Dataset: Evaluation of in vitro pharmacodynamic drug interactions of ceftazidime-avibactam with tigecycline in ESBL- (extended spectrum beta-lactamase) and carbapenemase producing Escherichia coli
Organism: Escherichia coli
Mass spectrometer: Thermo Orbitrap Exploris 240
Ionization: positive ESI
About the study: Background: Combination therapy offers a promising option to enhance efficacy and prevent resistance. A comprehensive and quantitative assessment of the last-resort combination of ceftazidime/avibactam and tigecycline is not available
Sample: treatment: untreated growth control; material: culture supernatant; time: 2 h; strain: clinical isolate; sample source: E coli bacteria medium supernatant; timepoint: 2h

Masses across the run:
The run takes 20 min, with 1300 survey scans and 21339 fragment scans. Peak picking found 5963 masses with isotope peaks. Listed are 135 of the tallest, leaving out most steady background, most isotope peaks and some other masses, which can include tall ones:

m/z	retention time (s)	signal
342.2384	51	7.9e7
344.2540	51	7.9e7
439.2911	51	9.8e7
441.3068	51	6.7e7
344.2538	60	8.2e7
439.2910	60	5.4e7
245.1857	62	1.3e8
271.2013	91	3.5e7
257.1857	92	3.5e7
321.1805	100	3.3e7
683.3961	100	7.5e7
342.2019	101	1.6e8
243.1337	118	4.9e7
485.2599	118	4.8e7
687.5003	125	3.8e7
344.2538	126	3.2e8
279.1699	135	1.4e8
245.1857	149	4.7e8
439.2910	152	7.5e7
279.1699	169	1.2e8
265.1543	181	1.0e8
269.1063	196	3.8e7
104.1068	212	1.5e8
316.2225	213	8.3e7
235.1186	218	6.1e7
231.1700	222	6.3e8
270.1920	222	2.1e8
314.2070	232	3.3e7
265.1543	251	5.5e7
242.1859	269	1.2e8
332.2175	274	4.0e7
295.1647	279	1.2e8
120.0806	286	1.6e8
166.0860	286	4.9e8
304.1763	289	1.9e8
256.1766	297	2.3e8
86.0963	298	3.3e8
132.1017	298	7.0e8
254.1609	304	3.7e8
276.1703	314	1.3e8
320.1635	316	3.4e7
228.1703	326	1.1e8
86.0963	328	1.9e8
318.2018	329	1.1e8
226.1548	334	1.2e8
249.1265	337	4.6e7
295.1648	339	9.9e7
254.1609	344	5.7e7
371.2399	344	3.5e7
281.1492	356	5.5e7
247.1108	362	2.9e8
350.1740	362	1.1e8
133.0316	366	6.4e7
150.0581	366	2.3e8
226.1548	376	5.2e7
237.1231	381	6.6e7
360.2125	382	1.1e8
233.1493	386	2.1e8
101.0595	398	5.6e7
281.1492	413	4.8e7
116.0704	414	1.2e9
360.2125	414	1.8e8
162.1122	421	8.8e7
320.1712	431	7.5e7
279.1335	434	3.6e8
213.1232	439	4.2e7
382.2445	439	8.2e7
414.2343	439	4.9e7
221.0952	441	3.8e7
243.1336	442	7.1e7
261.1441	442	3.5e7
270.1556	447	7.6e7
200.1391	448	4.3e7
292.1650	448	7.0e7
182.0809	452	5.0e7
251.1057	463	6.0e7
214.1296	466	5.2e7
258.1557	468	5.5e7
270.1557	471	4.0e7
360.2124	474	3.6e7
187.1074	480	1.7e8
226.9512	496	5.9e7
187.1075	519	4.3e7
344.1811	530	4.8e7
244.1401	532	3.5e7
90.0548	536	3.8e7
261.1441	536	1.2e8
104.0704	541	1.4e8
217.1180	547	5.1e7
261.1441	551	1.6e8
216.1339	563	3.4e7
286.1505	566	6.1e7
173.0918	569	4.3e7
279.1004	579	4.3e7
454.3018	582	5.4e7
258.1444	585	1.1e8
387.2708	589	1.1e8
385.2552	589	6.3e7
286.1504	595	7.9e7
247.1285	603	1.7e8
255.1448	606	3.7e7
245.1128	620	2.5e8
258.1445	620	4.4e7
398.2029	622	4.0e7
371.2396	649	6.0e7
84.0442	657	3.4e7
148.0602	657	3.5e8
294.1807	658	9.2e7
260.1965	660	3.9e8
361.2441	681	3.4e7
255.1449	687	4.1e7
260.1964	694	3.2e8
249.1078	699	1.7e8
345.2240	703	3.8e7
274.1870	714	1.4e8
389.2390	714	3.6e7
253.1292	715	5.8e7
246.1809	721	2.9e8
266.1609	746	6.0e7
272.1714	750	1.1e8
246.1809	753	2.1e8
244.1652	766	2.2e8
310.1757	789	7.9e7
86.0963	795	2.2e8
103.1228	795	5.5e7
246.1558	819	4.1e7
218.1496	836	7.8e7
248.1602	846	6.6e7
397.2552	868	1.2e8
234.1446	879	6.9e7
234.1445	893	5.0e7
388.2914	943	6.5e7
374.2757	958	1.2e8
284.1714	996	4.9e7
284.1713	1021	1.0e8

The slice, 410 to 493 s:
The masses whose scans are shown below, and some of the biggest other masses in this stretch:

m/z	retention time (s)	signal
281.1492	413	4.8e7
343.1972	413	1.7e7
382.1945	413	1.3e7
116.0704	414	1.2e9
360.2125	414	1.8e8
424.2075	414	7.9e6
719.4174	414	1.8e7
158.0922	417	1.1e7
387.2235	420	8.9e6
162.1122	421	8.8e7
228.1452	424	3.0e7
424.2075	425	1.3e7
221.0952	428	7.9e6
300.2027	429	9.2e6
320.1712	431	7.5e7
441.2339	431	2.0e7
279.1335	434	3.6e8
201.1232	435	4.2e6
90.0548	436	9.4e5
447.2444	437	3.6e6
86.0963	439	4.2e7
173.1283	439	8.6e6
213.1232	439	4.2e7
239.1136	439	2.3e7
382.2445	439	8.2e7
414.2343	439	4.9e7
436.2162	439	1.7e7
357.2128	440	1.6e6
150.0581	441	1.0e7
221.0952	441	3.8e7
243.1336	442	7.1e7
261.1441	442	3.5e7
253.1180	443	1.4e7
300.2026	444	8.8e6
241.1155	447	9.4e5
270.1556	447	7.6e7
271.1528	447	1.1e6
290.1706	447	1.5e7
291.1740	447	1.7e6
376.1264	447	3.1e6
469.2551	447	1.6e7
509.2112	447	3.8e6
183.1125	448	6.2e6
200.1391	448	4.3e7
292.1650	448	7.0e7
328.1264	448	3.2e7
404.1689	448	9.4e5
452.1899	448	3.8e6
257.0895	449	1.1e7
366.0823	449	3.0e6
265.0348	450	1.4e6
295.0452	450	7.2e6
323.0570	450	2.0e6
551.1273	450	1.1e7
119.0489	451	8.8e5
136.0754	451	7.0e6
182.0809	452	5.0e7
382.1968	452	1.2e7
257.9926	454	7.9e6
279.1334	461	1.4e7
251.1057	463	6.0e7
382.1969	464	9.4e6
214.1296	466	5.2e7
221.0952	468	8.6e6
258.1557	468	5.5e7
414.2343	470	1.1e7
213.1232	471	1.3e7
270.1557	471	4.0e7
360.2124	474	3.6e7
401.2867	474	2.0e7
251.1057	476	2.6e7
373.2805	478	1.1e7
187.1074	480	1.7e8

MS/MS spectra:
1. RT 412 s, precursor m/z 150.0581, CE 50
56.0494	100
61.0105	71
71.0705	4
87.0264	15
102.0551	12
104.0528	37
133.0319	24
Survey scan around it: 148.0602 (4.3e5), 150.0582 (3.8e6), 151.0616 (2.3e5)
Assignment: Putatively Methionine (C5H11NO2S, [M+H]+): CSCCC(N)C(=O)O. (Carboxylic acids and derivatives).
Peak formulas, by exact mass: m/z 133.0319 C5H9O2S+; m/z 104.0528 C4H10NS+; m/z 102.0551 C4H8NO2+; m/z 87.0264 C4H7S+; m/z 61.0105 C2H5S+; m/z 56.0494 C3H6N+

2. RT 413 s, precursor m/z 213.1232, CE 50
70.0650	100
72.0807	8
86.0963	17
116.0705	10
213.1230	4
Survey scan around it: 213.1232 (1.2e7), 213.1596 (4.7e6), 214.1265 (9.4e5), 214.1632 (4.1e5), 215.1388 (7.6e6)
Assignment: The ion is C10H17N2O3+. Estimated probability 1.00. Likely class: Carboxylic acids and derivatives.
Peak formulas, by exact mass: m/z 213.1230 C10H17N2O3+ precursor; m/z 116.0705 C5H10NO2+; m/z 86.0963 C5H12N+; m/z 72.0807 C4H10N+; m/z 70.0650 C4H8N+

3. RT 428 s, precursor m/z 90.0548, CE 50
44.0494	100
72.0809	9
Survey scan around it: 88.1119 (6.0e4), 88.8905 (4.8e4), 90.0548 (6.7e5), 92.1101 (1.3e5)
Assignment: [M+H]+ of C3H7NO2; best candidate, uncertain: Alanine, CC(N)C(=O)O. Estimated probability 0.51. Likely class: Carboxylic acids and derivatives.
Peak formulas, by exact mass: m/z 44.0494 C2H6N+
Chance of each structure for C3H7NO2 [M+H]+: Alanine, CC(N)C(=O)O: 51%; Sarcosine, CNCC(=O)O: 13%; none of these: 36%

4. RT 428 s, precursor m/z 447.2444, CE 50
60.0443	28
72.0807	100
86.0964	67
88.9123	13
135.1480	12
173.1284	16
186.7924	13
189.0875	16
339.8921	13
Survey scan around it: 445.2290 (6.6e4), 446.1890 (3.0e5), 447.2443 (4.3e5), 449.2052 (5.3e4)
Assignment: Ion C19H35N4O8+, likely [M+H]+ of C19H34N4O8; structure open. Estimated probability 0.95.
Peak formulas, by exact mass: m/z 189.0875 C7H13N2O4+; m/z 173.1284 C8H17N2O2+; m/z 86.0964 C5H12N+; m/z 72.0807 C4H10N+; m/z 60.0443 C2H6NO+

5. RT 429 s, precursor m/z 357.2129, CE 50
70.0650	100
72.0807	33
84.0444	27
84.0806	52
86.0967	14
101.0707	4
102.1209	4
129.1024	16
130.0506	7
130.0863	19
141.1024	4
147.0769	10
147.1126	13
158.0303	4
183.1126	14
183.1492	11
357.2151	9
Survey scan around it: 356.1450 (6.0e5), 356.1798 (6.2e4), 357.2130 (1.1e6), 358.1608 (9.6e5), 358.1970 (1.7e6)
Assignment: Ion C16H29N4O5+, likely [M+H]+ of C16H28N4O5; structure open. Estimated probability 0.98.
Peak formulas, by exact mass: m/z 357.2151 C16H29N4O5+ precursor; m/z 183.1492 C10H19N2O+; m/z 183.1126 C9H15N2O2+; m/z 147.1126 C6H15N2O2+; m/z 147.0769 C5H11N2O3+; m/z 141.1024 C7H13N2O+; m/z 130.0863 C6H12NO2+; m/z 130.0506 C5H8NO3+; m/z 129.1024 C6H13N2O+; m/z 86.0967 C5H12N+; m/z 84.0806 C5H10N+; m/z 84.0444 C4H6NO+; m/z 72.0807 C4H10N+; m/z 70.0650 C4H8N+
Chance of each structure for C16H28N4O5 [M+H]+: PyroGlu-Val-Lys, CC(C)C(NC(=O)C1CCC(=O)N1)C(=O)NC(CCCCN)C(=O)O: 19%; none of these: 81%

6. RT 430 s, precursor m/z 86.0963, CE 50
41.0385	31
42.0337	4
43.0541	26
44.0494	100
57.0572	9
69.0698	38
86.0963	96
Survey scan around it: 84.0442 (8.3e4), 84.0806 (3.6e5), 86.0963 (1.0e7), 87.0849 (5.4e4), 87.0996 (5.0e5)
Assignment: The ion is C5H12N+. May be an in-source fragment. Estimated probability 1.00.
Peak formulas, by exact mass: m/z 86.0963 C5H12N+ precursor; m/z 69.0698 C5H9+; m/z 44.0494 C2H6N+; m/z 43.0541 C3H7+; m/z 41.0385 C3H5+

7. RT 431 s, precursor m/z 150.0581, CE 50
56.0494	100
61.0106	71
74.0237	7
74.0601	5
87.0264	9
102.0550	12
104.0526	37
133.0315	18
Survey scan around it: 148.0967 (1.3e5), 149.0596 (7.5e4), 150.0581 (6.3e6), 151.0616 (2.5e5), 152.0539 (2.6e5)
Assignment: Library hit: Methionine; C5H11NO2S; [M+H]+; CSCCC(N)C(=O)O. (Carboxylic acids and derivatives).
Peak formulas, by exact mass: m/z 133.0315 C5H9O2S+; m/z 104.0526 C4H10NS+; m/z 102.0550 C4H8NO2+; m/z 87.0264 C4H7S+; m/z 74.0601 C3H8NO+; m/z 74.0237 C2H4NO2+; m/z 61.0106 C2H5S+; m/z 56.0494 C3H6N+

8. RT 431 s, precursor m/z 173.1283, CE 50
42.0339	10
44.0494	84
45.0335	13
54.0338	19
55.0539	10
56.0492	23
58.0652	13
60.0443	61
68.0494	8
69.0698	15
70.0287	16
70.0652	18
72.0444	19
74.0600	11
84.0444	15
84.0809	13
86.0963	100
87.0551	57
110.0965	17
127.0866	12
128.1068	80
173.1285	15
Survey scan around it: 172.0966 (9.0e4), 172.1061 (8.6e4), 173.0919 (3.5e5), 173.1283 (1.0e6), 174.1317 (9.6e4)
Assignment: The ion is C8H17N2O2+. Estimated probability 0.95.
Peak formulas, by exact mass: m/z 173.1285 C8H17N2O2+ precursor; m/z 128.1068 C7H14NO+; m/z 127.0866 C6H11N2O+; m/z 110.0965 C7H12N+; m/z 87.0551 C3H7N2O+; m/z 86.0963 C5H12N+; m/z 84.0809 C5H10N+; m/z 84.0444 C4H6NO+; m/z 74.0600 C3H8NO+; m/z 72.0444 C3H6NO+; m/z 70.0652 C4H8N+; m/z 70.0287 C3H4NO+; m/z 69.0698 C5H9+; m/z 68.0494 C4H6N+; m/z 60.0443 C2H6NO+; m/z 58.0652 C3H8N+; m/z 56.0492 C3H6N+; m/z 55.0539 C4H7+; m/z 54.0338 C3H4N+; m/z 45.0335 C2H5O+; m/z 44.0494 C2H6N+; m/z 42.0339 C2H4N+

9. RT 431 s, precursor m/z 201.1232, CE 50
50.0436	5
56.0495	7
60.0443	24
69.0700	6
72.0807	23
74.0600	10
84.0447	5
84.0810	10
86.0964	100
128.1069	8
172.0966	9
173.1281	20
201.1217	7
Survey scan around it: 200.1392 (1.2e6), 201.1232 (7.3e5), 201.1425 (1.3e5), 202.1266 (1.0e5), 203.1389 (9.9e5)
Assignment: The ion is C9H17N2O3+. Estimated probability 1.00.
Peak formulas, by exact mass: m/z 201.1217 C9H17N2O3+ precursor; m/z 173.1281 C8H17N2O2+; m/z 172.0966 C8H14NO3+; m/z 128.1069 C7H14NO+; m/z 86.0964 C5H12N+; m/z 84.0810 C5H10N+; m/z 84.0447 C4H6NO+; m/z 74.0600 C3H8NO+; m/z 72.0807 C4H10N+; m/z 69.0700 C5H9+; m/z 60.0443 C2H6NO+; m/z 56.0495 C3H6N+

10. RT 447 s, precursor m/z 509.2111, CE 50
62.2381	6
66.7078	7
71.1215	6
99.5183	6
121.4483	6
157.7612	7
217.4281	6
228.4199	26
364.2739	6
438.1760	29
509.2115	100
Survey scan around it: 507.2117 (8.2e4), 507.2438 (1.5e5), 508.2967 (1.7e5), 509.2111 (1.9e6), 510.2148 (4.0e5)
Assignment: Best ion formula, uncertain: C23H30N6NaO6+. This scan alone may not settle the call.

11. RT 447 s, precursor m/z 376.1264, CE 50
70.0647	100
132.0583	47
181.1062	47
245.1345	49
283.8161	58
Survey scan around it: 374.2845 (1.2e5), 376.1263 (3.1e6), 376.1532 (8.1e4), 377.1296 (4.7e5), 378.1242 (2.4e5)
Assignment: The ion is C16H23KN3O5+. This ion alone may not settle the call.

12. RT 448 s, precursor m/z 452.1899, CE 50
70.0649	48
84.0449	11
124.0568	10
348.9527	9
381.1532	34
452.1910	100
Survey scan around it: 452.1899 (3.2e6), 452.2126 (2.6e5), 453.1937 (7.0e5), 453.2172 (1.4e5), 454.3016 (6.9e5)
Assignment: Tentatively CC(N)C(=O)NC(C(=O)NCC(=O)N1CCCC1C(=O)NC(C)C(=O)O)C(C)C or a related isomer (C18H31N5O6, [M+K]+). Estimated probability 0.50. Likely class: Polypeptides. This ion alone may not settle the call.
Peak formulas, by exact mass: m/z 452.1910 C18H31KN5O6+ precursor; m/z 381.1532 C15H26KN4O5+; m/z 84.0449 C4H6NO+; m/z 70.0649 C4H8N+

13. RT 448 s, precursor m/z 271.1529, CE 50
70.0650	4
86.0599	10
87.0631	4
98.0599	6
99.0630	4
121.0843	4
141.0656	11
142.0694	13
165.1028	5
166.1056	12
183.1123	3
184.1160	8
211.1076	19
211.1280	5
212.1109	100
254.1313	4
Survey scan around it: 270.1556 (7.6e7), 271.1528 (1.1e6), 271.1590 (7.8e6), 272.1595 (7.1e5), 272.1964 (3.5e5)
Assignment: Low-mass fragments fit 98.0599 C5H8NO+, 86.0599 C4H8NO+. The spectrum may be mixed.

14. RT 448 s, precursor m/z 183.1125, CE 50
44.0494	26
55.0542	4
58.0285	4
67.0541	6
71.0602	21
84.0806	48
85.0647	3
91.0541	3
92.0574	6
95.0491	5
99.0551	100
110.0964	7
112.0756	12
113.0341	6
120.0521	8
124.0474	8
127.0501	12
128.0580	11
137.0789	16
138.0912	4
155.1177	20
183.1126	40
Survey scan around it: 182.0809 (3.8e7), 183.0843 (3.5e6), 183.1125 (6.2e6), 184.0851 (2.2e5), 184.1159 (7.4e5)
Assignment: Ion C9H15N2O2+, likely [M+H]+ of C9H14N2O2; structure open. Estimated probability 0.85. Likely class: Carboxylic acids and derivatives.
Peak formulas, by exact mass: m/z 183.1126 C9H15N2O2+ precursor; m/z 155.1177 C8H15N2O+; m/z 127.0501 C5H7N2O2+; m/z 113.0341 C4H5N2O2+; m/z 112.0756 C6H10NO+; m/z 110.0964 C7H12N+; m/z 99.0551 C4H7N2O+; m/z 95.0491 C6H7O+; m/z 84.0806 C5H10N+; m/z 71.0602 C3H7N2+; m/z 67.0541 C5H7+; m/z 55.0542 C4H7+; m/z 44.0494 C2H6N+

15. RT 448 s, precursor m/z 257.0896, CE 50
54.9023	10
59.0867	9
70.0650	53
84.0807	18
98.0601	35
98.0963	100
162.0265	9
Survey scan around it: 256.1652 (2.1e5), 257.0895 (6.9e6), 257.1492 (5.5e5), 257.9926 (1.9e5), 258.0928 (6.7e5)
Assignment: Ion C9H18KN2O4+, likely [M+K]+ of C9H18N2O4; structure open. Estimated probability 0.83. Likely class: Carboxylic acids and derivatives. This ion alone may not settle the call.
Peak formulas, by exact mass: m/z 98.0963 C6H12N+; m/z 98.0601 C5H8NO+; m/z 84.0807 C5H10N+; m/z 70.0650 C4H8N+

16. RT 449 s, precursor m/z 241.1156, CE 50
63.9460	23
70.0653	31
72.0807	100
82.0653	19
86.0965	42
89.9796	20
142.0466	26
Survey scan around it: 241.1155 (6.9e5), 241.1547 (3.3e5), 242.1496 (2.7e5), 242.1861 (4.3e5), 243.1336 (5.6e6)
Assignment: Ion C9H18N2NaO4+, likely [M+Na]+ of C9H18N2O4; structure open. Estimated probability 0.82. Likely class: Carboxylic acids and derivatives.
Peak formulas, by exact mass: m/z 142.0466 C4H9NNaO3+; m/z 86.0965 C5H12N+; m/z 82.0653 C5H8N+; m/z 72.0807 C4H10N+; m/z 70.0653 C4H8N+

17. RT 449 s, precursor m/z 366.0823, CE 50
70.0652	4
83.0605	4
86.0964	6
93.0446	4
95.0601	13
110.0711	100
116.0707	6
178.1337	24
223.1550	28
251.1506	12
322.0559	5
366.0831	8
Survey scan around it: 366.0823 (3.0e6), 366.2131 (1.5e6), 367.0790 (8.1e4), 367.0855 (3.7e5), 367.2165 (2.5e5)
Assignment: Low-mass fragments fit 116.0707 C5H10NO2+, 110.0711 C5H8N3+, 95.0601 C5H7N2+, 86.0964 C5H12N+.

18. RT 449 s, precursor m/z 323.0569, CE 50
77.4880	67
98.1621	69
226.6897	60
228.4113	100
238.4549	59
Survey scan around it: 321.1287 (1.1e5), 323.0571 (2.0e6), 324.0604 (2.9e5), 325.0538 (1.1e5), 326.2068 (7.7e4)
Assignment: The ion is C11H16KN4O3S+. This ion alone may not settle the call. Some main peaks are unassigned, so the spectrum may be mixed.

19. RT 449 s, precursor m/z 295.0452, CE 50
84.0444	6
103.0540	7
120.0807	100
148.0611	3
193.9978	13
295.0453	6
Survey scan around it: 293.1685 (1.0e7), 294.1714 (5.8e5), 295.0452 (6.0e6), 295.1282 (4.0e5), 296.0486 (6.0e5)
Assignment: Low-mass fragments fit 103.0540 C8H7+, 84.0444 C4H6NO+.

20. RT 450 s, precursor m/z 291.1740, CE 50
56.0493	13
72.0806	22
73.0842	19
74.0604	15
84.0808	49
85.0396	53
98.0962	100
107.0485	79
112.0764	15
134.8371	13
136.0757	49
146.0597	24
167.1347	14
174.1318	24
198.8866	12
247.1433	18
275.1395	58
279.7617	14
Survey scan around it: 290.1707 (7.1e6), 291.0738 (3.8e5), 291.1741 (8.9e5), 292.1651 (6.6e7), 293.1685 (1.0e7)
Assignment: Tentatively Thr-Val-Ala, CC(NC(=O)C(NC(=O)C(N)C(C)O)C(C)C)C(=O)O or a related isomer (C12H23N3O5, [M+H]+). The selected precursor is its M+1 isotope peak. Estimated probability 0.56.

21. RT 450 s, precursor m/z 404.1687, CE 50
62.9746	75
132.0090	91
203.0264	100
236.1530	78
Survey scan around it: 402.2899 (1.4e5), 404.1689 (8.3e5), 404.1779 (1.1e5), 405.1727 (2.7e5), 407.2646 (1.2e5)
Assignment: Tentatively CC(C)CC(NC(=O)C(N)Cc1cnc[nH]1)C(=O)N1CCCC1C(=O)O or a related isomer (C17H27N5O4, [M+K]+). Estimated probability 0.52. Likely class: Carboxylic acids and derivatives. This ion alone may not settle the call.
Peak formulas, by exact mass: m/z 236.1530 C11H23KN3+; m/z 203.0264 C13H8K+; m/z 132.0090 C5H5KN2+•

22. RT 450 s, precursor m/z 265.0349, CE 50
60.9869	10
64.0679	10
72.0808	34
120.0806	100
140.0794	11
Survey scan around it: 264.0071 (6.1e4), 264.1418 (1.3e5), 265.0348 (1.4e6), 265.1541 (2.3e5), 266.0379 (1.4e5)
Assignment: Not annotated.

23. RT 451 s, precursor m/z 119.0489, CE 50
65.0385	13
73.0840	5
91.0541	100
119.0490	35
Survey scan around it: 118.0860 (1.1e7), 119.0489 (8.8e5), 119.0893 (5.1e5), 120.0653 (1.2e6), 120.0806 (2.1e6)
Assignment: The ion is C8H7O+. Estimated probability 0.99.
Peak formulas, by exact mass: m/z 119.0490 C8H7O+ precursor; m/z 91.0541 C7H7+; m/z 65.0385 C5H5+

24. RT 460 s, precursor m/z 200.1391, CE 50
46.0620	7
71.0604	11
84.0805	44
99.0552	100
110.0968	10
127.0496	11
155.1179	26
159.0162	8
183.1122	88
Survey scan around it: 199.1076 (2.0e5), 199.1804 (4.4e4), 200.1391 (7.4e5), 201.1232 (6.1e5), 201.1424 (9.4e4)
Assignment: Elutes with scan 14, and the two masses fit one molecule, C9H14N2O2, as [M+H]+ there and [M+NH4]+ here. So this ion is probably C9H18N3O2+.
Peak formulas, by exact mass: m/z 183.1122 C9H15N2O2+; m/z 155.1179 C8H15N2O+; m/z 127.0496 C5H7N2O2+; m/z 110.0968 C7H12N+; m/z 99.0552 C4H7N2O+; m/z 84.0805 C5H10N+; m/z 71.0604 C3H7N2+
Chance of each structure for C9H17N3O2 [M+H]+: 3-(4-aminobutyl)-6-methylpiperazine-2,5-dione, CC1NC(=O)C(CCCCN)NC1=O: 27%; none of these: 73%

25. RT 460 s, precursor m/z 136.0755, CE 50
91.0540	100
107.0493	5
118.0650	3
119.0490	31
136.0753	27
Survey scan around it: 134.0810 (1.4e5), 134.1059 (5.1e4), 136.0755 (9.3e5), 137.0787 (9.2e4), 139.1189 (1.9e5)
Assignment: The ion is C8H10NO+. May be an in-source fragment. Estimated probability 1.00.
Peak formulas, by exact mass: m/z 136.0753 C8H10NO+ precursor; m/z 119.0490 C8H7O+; m/z 107.0493 C7H7O+; m/z 91.0540 C7H7+

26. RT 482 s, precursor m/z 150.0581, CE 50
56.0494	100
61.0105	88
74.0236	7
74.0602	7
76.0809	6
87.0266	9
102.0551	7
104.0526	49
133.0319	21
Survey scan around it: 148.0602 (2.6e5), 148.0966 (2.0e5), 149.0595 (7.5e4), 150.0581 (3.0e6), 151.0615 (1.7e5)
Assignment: C5H11NO2S, seen as [M+H]+. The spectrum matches Methionine, CSCCC(N)C(=O)O (MSI level 2). Compound class: Organic acids and derivatives / Carboxylic acids and derivatives.
Peak formulas, by exact mass: m/z 133.0319 C5H9O2S+; m/z 104.0526 C4H10NS+; m/z 102.0551 C4H8NO2+; m/z 87.0266 C4H7S+; m/z 74.0602 C3H8NO+; m/z 74.0236 C2H4NO2+; m/z 61.0105 C2H5S+; m/z 56.0494 C3H6N+

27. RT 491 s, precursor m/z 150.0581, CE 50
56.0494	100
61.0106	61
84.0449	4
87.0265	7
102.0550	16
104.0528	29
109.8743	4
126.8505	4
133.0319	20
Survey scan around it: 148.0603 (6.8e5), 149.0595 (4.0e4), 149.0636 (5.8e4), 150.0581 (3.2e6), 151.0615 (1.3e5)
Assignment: Neutral formula C5H11NO2S ([M+H]+); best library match Methionine, SMILES NC(CCSC)C(=O)O. Class: Carboxylic acids and derivatives.
Peak formulas, by exact mass: m/z 133.0319 C5H9O2S+; m/z 104.0528 C4H10NS+; m/z 102.0550 C4H8NO2+; m/z 87.0265 C4H7S+; m/z 84.0449 C4H6NO+; m/z 61.0106 C2H5S+; m/z 56.0494 C3H6N+

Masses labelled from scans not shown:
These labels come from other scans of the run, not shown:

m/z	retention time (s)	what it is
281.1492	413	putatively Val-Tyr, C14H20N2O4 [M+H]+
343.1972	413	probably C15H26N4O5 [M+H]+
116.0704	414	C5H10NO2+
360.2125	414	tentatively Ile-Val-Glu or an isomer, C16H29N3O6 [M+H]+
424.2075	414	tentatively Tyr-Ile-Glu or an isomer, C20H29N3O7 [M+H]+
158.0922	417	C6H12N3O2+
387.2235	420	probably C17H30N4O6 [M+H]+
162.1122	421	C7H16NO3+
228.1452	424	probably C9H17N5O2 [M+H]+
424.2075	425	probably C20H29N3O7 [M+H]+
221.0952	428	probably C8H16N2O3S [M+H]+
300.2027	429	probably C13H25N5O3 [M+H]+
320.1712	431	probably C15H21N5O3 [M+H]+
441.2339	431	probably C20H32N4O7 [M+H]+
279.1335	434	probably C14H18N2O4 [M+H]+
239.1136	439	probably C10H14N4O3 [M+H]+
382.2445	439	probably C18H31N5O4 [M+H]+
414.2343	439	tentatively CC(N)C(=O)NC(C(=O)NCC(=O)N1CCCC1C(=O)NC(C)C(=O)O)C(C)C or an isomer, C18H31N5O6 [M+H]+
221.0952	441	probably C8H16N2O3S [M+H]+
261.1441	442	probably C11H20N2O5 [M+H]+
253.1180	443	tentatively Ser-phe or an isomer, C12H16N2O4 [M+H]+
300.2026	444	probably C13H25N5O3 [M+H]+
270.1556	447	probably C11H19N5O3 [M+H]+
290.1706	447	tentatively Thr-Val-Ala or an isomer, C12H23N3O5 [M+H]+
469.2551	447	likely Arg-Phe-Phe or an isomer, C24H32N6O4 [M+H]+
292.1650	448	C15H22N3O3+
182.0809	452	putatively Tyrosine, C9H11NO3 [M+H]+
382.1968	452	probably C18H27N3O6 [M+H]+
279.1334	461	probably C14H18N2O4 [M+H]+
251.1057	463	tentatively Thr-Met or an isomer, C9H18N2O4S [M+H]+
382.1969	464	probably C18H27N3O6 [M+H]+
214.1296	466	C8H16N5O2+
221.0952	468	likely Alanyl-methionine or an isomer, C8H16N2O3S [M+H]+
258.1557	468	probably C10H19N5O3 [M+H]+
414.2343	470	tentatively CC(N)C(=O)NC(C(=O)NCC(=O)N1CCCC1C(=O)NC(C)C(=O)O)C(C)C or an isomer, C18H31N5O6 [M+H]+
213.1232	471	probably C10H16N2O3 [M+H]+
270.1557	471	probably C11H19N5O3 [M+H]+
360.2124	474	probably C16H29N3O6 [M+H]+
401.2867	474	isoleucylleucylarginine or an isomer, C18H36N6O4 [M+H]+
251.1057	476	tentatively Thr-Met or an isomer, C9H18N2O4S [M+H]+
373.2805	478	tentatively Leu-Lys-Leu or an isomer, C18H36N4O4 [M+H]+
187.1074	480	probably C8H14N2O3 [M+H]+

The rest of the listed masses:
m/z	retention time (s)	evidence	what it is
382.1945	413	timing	probably [M+Na]+ of the molecule that gives 360.2125 (tentatively Ile-Val-Glu or an isomer)
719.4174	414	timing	probably [2M+H]+ of the molecule that gives 360.2125 (tentatively Ile-Val-Glu or an isomer)
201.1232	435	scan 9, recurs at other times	C9H17N2O3+ (perhaps background, or a peak's tail)
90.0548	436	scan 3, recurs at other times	tentatively Alanine, C3H7NO2 [M+H]+ (perhaps background, or a peak's tail)
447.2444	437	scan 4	probably C19H34N4O8 [M+H]+
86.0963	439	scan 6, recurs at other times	C5H12N+ (perhaps background, or a peak's tail)
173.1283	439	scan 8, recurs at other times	C8H17N2O2+ (perhaps background, or a peak's tail)
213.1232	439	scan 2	C10H17N2O3+
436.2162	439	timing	probably [M+Na]+ of the molecule that gives 414.2343 (C18H31N5O6)
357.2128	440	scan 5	probably C16H28N4O5 [M+H]+
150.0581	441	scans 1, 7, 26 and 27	putatively Methionine, C5H11NO2S [M+H]+
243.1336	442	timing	probably [M+H-H2O]+ of the molecule that gives 261.1441 (C11H20N2O5)
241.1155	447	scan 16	probably C9H18N2O4 [M+Na]+
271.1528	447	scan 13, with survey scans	probably an isotope peak of 270.1556
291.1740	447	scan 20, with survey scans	probably an isotope peak of 290.1706
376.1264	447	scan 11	probably C16H23KN3O5+
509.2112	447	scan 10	tentatively C23H30N6NaO6+
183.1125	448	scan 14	probably C9H14N2O2 [M+H]+
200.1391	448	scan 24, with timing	probably [M+NH4]+ of the molecule that gives 183.1125 (C9H14N2O2)
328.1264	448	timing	probably [M+K]+ of the molecule that gives 290.1706 (tentatively Thr-Val-Ala or an isomer)
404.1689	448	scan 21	tentatively CC(C)CC(NC(=O)C(N)Cc1cnc[nH]1)C(=O)N1CCCC1C(=O)O or an isomer, C17H27N5O4 [M+K]+
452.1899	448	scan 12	tentatively CC(N)C(=O)NC(C(=O)NCC(=O)N1CCCC1C(=O)NC(C)C(=O)O)C(C)C or an isomer, C18H31N5O6 [M+K]+
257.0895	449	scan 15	probably C9H18N2O4 [M+K]+
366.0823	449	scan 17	unknown
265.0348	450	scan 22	unknown
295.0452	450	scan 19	unknown
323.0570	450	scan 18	probably C11H16KN4O3S+ (the spectrum may be mixed)
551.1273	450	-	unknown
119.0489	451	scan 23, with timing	C8H7O+, probably an in-source fragment of the molecule that gives 136.0754 (C8H10NO+)
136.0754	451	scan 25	C8H10NO+
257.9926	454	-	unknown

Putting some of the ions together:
- At 414 s, 3 masses probably come from one molecule, tentatively Ile-Val-Glu or an isomer (C16H29N3O6): 360.2125 [M+H]+, 382.1945 [M+Na]+ and 719.4174 [2M+H]+.
- At 439 s, 2 masses probably come from one molecule, tentatively CC(N)C(=O)NC(C(=O)NCC(=O)N1CCCC1C(=O)NC(C)C(=O)O)C(C)C or an isomer (C18H31N5O6): 414.2343 [M+H]+ and 436.2162 [M+Na]+.
- At 442 s, 2 masses probably come from one molecule, C11H20N2O5: 261.1441 [M+H]+ and 243.1336 [M+H-H2O]+.
- At 447 s, 2 masses probably come from one molecule, tentatively Thr-Val-Ala or an isomer (C12H23N3O5): 290.1706 [M+H]+ and 328.1264 [M+K]+.
- At 448 s, 2 masses probably come from one molecule, C9H14N2O2: 183.1125 [M+H]+ and 200.1391 [M+NH4]+.